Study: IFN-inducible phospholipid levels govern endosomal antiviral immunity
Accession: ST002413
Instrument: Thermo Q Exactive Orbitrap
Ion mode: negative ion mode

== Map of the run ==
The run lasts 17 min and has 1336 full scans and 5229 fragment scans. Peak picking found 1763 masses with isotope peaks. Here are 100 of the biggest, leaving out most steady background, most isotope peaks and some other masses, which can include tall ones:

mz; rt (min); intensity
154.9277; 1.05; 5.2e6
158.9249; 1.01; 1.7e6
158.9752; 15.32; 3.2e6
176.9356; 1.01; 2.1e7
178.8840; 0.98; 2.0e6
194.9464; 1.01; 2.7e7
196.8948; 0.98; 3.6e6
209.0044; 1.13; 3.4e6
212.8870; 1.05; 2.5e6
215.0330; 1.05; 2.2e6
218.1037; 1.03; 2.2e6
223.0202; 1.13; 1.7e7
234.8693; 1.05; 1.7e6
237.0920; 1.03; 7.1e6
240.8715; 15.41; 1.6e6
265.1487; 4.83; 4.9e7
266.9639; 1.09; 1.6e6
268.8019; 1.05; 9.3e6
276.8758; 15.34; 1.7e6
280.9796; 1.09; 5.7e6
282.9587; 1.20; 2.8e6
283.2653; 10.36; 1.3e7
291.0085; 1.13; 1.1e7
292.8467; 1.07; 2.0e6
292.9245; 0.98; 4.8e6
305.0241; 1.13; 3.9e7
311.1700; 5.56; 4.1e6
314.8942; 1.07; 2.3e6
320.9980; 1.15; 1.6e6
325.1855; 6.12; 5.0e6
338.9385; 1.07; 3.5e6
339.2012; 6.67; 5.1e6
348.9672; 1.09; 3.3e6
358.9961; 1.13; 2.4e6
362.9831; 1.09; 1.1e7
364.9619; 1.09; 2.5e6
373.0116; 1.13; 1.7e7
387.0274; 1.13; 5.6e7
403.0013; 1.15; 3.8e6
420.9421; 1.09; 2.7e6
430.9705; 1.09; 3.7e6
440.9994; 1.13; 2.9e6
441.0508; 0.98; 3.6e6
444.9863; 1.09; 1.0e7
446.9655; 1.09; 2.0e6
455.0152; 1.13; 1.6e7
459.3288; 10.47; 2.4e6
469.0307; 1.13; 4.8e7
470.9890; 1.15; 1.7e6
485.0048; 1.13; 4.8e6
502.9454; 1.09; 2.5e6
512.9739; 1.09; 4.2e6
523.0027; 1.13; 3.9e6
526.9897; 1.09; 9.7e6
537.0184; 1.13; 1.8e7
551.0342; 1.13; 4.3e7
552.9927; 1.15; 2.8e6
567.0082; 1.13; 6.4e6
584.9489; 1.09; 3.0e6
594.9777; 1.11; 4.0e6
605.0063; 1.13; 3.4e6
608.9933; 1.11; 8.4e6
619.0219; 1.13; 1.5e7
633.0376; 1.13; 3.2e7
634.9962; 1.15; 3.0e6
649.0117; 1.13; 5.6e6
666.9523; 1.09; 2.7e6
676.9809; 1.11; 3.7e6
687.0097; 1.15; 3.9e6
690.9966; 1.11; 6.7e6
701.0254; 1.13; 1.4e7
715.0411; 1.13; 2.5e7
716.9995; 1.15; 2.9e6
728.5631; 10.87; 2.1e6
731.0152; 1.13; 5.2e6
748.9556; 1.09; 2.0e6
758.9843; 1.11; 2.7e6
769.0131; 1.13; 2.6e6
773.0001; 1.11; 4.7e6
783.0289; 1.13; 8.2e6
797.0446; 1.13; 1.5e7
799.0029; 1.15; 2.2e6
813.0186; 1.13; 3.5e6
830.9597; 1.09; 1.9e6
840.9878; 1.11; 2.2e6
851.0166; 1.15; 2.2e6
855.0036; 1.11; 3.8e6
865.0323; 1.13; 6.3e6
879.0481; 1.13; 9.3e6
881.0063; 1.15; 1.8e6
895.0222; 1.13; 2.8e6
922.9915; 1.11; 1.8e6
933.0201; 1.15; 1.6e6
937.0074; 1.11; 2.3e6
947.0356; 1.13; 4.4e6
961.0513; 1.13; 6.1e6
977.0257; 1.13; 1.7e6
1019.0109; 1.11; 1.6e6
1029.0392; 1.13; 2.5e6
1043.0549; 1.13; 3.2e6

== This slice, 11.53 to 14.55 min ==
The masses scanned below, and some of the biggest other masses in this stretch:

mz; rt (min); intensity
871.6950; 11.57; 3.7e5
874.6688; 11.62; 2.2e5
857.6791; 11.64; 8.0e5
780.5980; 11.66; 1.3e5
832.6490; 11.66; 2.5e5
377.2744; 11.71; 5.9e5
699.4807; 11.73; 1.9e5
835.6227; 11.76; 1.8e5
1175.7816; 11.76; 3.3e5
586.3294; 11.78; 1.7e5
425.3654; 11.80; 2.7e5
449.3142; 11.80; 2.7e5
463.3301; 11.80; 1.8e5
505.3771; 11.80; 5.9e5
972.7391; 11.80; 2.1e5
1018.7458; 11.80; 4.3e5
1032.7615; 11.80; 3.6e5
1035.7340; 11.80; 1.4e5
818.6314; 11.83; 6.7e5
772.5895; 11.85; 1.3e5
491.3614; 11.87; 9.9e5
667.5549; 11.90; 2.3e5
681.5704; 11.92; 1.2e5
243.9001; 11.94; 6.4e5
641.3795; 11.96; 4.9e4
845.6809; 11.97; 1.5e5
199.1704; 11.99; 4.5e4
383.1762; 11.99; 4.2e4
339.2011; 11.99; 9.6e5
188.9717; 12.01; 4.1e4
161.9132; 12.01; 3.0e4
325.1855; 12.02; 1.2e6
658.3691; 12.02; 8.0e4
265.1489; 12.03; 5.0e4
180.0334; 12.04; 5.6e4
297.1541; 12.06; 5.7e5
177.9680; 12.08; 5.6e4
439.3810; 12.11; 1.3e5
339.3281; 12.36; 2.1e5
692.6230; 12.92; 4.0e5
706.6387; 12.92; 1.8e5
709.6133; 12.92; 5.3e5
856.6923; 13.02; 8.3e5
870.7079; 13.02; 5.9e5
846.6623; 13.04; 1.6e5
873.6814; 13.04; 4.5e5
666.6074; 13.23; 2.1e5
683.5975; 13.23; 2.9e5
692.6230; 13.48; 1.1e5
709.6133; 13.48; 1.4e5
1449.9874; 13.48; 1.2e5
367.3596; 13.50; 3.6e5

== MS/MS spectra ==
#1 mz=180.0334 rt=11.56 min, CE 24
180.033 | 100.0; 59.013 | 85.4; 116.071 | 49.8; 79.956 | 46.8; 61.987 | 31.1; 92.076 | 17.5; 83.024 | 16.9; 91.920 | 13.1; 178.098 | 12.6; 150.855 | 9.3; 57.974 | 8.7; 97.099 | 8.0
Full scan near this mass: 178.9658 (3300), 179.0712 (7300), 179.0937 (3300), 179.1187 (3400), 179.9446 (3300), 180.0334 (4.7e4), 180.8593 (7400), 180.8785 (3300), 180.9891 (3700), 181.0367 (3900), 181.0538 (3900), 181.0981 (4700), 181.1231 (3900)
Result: Formula: undetermined. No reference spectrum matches.

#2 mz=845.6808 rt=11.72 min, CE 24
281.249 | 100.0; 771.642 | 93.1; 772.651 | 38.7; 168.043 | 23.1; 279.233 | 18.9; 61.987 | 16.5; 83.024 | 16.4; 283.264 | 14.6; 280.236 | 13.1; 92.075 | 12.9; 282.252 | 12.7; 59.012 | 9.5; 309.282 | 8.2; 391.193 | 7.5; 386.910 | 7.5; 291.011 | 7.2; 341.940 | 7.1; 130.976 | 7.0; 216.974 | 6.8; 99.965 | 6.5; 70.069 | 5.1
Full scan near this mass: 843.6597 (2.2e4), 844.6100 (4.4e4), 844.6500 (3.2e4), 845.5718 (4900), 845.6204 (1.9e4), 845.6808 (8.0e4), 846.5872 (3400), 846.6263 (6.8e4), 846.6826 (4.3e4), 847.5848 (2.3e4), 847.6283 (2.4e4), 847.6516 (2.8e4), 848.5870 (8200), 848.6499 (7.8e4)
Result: Formula: undetermined. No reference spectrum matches. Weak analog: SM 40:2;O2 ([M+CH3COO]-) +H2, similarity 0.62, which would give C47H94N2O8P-.

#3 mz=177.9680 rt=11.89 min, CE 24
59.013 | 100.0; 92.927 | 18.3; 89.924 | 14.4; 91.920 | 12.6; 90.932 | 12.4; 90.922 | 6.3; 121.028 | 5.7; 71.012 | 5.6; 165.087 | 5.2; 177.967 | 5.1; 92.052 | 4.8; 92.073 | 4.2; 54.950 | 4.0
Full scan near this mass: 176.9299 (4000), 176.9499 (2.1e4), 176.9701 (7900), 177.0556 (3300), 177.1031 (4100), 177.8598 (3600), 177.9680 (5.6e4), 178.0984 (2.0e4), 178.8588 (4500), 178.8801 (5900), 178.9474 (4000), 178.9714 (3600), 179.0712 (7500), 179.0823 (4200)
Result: Likely inorganic or metal-containing ion. Estimated probability 0.80.

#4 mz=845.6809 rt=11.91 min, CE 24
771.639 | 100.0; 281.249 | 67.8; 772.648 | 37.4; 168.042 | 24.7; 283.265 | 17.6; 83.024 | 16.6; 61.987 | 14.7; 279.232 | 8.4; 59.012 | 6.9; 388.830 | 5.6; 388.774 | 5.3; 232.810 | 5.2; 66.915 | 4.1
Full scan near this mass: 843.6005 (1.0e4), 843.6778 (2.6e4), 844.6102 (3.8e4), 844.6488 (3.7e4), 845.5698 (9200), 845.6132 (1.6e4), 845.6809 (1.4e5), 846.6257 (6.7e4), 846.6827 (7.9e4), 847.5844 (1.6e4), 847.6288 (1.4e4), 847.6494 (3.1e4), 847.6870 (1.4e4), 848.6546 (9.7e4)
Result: Formula: undetermined. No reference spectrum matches.

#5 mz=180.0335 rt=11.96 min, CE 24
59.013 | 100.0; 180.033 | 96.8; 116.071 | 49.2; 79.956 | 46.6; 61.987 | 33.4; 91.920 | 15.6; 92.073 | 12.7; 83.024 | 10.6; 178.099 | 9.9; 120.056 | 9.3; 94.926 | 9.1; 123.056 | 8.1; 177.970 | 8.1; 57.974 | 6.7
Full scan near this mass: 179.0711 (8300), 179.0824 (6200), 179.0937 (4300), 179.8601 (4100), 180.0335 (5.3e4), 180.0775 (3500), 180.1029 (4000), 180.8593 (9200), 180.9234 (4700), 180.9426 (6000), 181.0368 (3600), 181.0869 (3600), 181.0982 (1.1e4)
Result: Candidate ion formulas, none certain: C5H10NO4S- 0.69. Under C5H10NO4S-: fragment formulas: 116.071 C5H10NO2-, 92.073 C3H10NO2-, 59.013 C2H3O2-. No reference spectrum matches.

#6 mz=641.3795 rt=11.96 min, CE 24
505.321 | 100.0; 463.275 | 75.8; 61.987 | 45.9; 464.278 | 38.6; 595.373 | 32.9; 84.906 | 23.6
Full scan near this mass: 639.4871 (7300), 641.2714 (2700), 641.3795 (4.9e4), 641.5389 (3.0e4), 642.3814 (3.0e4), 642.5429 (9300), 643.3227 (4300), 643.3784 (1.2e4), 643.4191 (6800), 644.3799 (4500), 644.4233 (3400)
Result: Precursor loses CH2O2 to 595.373. Candidate ion formulas, none certain: C36H53N2O8- 0.16. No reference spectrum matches.

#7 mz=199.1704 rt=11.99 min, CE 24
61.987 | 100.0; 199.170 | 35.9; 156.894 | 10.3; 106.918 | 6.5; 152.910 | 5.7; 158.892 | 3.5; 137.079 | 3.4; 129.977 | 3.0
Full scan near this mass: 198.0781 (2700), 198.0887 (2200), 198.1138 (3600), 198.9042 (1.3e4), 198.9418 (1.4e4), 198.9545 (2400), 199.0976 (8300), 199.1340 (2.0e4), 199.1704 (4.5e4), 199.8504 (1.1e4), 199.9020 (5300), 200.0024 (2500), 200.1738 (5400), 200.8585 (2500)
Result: Likely inorganic or metal-containing ion. Estimated probability 0.80. The spectrum may be mixed.

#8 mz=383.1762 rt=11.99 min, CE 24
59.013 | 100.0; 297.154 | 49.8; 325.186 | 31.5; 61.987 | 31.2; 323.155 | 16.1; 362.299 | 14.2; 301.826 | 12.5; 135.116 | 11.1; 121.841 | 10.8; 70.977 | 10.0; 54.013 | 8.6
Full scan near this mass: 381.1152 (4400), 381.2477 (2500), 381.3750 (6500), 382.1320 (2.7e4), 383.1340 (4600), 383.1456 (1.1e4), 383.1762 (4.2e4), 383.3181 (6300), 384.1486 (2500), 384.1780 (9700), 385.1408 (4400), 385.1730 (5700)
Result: Precursor loses C2H4O2 to 323.155. Candidate ion formulas, none certain: C17H27N4O4S- 0.10. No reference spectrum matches.

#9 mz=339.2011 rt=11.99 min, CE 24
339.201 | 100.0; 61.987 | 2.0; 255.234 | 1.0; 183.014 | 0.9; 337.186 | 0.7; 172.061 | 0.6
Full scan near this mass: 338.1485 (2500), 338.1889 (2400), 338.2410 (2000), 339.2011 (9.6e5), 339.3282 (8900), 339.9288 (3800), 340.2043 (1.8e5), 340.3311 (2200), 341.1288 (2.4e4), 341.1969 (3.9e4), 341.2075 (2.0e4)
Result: Best ion formula, uncertain: C19H31O3S-. This scan alone may not settle the call.

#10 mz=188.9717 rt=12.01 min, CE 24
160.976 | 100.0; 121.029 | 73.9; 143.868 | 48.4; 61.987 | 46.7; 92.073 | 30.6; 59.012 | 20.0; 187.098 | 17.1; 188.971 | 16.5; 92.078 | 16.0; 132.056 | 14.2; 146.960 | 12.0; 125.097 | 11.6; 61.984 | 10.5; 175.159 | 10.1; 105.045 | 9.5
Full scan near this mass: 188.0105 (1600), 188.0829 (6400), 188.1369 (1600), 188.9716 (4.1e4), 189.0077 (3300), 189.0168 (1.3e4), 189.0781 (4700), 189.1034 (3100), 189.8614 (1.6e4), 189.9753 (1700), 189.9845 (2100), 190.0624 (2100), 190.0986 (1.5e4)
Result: Precursor loses CO to 160.976, C2H2O to 146.960. Formula: undetermined. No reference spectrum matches.

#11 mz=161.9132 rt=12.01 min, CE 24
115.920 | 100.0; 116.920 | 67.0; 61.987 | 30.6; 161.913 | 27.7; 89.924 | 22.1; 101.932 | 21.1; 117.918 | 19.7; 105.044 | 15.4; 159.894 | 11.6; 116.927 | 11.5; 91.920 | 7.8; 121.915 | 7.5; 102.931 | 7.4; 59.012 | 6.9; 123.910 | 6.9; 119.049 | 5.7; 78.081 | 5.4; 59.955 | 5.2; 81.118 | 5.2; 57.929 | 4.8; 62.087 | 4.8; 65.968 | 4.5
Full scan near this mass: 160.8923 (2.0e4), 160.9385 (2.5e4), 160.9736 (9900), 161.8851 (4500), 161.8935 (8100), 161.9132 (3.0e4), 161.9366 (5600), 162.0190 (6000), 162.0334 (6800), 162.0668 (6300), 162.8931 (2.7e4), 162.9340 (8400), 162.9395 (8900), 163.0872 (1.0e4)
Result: Likely inorganic or metal-containing ion. Estimated probability 0.80. The spectrum may be mixed.

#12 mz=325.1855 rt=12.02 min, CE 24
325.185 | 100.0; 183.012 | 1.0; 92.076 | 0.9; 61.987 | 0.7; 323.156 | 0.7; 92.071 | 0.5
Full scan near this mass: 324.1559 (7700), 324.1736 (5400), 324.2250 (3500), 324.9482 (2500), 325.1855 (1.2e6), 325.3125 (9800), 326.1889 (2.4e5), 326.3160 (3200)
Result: Best ion formula, uncertain: C18H29O3S-.

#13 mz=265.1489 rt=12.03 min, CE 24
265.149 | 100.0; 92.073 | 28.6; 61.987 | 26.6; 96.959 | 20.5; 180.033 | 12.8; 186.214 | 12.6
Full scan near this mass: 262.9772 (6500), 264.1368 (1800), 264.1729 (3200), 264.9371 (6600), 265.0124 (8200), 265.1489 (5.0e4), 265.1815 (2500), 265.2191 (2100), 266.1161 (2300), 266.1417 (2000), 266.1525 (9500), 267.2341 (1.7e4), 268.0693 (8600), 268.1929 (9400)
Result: Best ion formula, uncertain: C12H25O4S-.

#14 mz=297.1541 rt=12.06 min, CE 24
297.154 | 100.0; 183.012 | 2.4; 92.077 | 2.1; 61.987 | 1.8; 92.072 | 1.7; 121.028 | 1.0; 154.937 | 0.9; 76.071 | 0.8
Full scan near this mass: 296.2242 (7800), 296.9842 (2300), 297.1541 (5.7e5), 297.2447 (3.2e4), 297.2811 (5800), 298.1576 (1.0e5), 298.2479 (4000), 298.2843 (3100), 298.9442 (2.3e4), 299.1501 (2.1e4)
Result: Composition C16H25O3S-; not identified further.

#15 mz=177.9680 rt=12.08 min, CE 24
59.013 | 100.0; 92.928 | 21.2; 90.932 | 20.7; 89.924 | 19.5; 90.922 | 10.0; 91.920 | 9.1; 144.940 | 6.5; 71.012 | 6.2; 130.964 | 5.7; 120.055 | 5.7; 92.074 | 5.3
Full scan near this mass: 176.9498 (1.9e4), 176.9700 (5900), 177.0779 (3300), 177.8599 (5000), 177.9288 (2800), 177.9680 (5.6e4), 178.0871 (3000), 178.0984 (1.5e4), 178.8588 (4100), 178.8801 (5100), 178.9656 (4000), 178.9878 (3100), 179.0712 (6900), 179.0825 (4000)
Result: Likely inorganic or metal-containing ion. Estimated probability 0.80.

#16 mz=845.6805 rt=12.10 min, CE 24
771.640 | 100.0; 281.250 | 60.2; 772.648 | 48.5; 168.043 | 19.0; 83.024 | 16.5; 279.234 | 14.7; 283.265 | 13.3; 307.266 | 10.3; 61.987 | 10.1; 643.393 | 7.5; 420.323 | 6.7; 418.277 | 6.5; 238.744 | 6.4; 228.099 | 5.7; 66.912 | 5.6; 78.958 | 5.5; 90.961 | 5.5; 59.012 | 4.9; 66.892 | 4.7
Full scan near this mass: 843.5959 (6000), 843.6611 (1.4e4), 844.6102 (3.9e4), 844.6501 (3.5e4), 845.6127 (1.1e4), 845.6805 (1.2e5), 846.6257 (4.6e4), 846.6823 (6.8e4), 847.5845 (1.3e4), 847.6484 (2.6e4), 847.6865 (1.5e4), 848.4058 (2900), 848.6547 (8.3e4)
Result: Formula: undetermined. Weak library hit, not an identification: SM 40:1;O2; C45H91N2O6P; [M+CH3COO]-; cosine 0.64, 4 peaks.

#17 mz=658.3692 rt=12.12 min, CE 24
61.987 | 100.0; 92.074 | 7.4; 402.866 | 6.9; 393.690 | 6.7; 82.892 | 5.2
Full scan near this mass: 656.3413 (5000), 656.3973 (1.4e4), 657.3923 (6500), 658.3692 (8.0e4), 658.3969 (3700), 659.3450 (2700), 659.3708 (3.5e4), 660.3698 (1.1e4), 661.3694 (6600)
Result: Candidate ion formulas, none certain: C29H56NO15- 0.15. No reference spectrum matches.

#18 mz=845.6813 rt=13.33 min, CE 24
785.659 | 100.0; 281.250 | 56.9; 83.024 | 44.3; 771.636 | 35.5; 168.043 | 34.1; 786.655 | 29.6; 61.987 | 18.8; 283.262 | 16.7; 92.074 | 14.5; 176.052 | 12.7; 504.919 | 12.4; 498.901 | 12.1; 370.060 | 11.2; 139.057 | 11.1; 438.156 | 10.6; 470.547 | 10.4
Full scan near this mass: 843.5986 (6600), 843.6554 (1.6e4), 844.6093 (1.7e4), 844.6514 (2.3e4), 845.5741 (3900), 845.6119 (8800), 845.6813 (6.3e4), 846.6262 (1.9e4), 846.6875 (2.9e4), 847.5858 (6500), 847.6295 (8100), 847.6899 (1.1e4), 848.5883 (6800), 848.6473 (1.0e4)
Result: Precursor loses C2H4O2 to 785.659. Formula: undetermined. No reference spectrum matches.

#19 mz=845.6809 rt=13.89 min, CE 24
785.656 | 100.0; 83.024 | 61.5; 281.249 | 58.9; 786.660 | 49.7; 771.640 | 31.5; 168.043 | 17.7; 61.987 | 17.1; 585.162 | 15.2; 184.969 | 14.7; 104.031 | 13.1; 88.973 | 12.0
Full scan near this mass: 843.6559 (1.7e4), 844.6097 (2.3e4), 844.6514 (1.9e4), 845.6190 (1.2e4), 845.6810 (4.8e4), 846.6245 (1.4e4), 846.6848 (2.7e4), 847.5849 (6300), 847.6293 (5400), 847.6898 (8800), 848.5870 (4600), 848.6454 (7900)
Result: [M+HCOO]- of SM 41:1;O2, C46H93N2O6P (rule-based lipid annotation).
Fragment ions: 83.024: C3H3N2O- | 168.043: C4H11NO4P- | 281.249: C18H33O2- | 771.640: C44H88N2O6P- (C3H6O2 lost) | 785.656: C45H90N2O6P- (C2H4O2 lost)

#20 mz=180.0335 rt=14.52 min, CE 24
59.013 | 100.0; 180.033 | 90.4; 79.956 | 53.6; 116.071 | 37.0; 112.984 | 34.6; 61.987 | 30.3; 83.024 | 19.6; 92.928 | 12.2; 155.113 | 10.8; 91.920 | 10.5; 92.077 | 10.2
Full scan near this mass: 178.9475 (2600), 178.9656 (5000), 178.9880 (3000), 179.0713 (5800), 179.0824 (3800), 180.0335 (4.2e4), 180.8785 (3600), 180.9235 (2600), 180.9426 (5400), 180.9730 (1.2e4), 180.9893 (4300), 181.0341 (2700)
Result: Candidate ion formulas, none certain: C5H10NO4S- 0.79. Under C5H10NO4S-: peaks explained: 116.071 C5H10NO2-, 59.013 C2H3O2-. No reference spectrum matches.

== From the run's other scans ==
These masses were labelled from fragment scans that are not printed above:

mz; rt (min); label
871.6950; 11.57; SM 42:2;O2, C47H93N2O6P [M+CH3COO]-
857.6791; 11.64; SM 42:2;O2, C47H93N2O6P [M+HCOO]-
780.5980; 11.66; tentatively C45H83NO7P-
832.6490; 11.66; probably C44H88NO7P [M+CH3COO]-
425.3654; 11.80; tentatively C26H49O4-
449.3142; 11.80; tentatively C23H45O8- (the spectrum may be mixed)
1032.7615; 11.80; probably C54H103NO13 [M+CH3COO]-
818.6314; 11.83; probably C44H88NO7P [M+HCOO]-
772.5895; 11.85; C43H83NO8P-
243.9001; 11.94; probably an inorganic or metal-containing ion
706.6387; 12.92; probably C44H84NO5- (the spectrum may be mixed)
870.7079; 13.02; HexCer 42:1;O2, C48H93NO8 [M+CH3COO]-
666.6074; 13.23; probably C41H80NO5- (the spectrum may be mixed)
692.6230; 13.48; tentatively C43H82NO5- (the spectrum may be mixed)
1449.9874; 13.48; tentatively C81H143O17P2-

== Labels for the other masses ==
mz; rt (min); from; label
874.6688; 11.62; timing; probably [M+NO3]- of the molecule that gives 857.6791 (SM 42:2;O2)
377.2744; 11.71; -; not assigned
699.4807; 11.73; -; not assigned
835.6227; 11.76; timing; probably [M+NO3]- of the molecule that gives 818.6314 (C44H88NO7P)
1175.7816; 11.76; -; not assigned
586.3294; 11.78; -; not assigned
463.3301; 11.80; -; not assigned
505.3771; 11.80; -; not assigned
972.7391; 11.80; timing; probably [M-H]- of the molecule that gives 1032.7615 (C54H103NO13)
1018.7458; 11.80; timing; probably [M+HCOO]- of the molecule that gives 1032.7615 (C54H103NO13)
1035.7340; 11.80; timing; probably [M+NO3]- of the molecule that gives 1032.7615 (C54H103NO13)
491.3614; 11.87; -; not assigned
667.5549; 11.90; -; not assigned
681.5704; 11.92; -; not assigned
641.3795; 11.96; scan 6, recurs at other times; not assigned (perhaps background, or a peak's tail)
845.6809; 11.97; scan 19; SM 41:1;O2, C46H93N2O6P [M+HCOO]-
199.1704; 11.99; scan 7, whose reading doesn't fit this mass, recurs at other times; not assigned (perhaps background, or a peak's tail)
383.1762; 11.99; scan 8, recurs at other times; not assigned (perhaps background, or a peak's tail)
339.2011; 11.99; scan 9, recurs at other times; tentatively C19H31O3S- (perhaps background, or a peak's tail)
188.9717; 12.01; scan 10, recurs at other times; not assigned (perhaps background, or a peak's tail)
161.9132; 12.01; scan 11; probably an inorganic or metal-containing ion
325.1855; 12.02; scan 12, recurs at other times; tentatively C18H29O3S- (perhaps background, or a peak's tail)
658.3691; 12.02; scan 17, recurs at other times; not assigned (perhaps background, or a peak's tail)
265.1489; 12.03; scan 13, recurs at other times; tentatively C12H25O4S- (perhaps background, or a peak's tail)
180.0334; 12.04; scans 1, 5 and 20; not assigned
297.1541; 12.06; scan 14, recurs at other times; probably C16H25O3S- (perhaps background, or a peak's tail)
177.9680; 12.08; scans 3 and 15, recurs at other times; probably an inorganic or metal-containing ion (perhaps background, or a peak's tail)
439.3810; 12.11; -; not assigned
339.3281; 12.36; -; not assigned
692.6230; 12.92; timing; probably [M+HCOO]- of the molecule that gives 706.6387 (C42H81NO3)
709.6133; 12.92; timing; probably [M+NO3]- of the molecule that gives 706.6387 (C42H81NO3)
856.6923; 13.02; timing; probably [M+HCOO]- of the molecule that gives 870.7079 (HexCer 42:1;O2)
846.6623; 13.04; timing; probably [M+Cl]- of the molecule that gives 870.7079 (HexCer 42:1;O2)
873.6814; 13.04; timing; probably [M+NO3]- of the molecule that gives 870.7079 (HexCer 42:1;O2)
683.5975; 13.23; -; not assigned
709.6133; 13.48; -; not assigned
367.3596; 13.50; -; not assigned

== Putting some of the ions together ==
- At 11.64 min, 2 masses probably come from one molecule, SM 42:2;O2 (C47H93N2O6P): 857.6791 [M+HCOO]- and 874.6688 [M+NO3]-.
- At 11.80 min, 4 masses probably come from one molecule, C54H103NO13: 1032.7615 [M+CH3COO]-, 972.7391 [M-H]-, 1018.7458 [M+HCOO]- and 1035.7340 [M+NO3]-.
- At 11.83 min, 2 masses probably come from one molecule, C44H88NO7P: 818.6314 [M+HCOO]- and 835.6227 [M+NO3]-.
- At 12.92 min, 3 masses probably come from one molecule, C42H81NO3: 706.6387 [M+CH3COO]-, 692.6230 [M+HCOO]- and 709.6133 [M+NO3]-.
- At 13.02 min, 4 masses probably come from one molecule, HexCer 42:1;O2 (C48H93NO8): 870.7079 [M+CH3COO]-, 856.6923 [M+HCOO]-, 846.6623 [M+Cl]- and 873.6814 [M+NO3]-.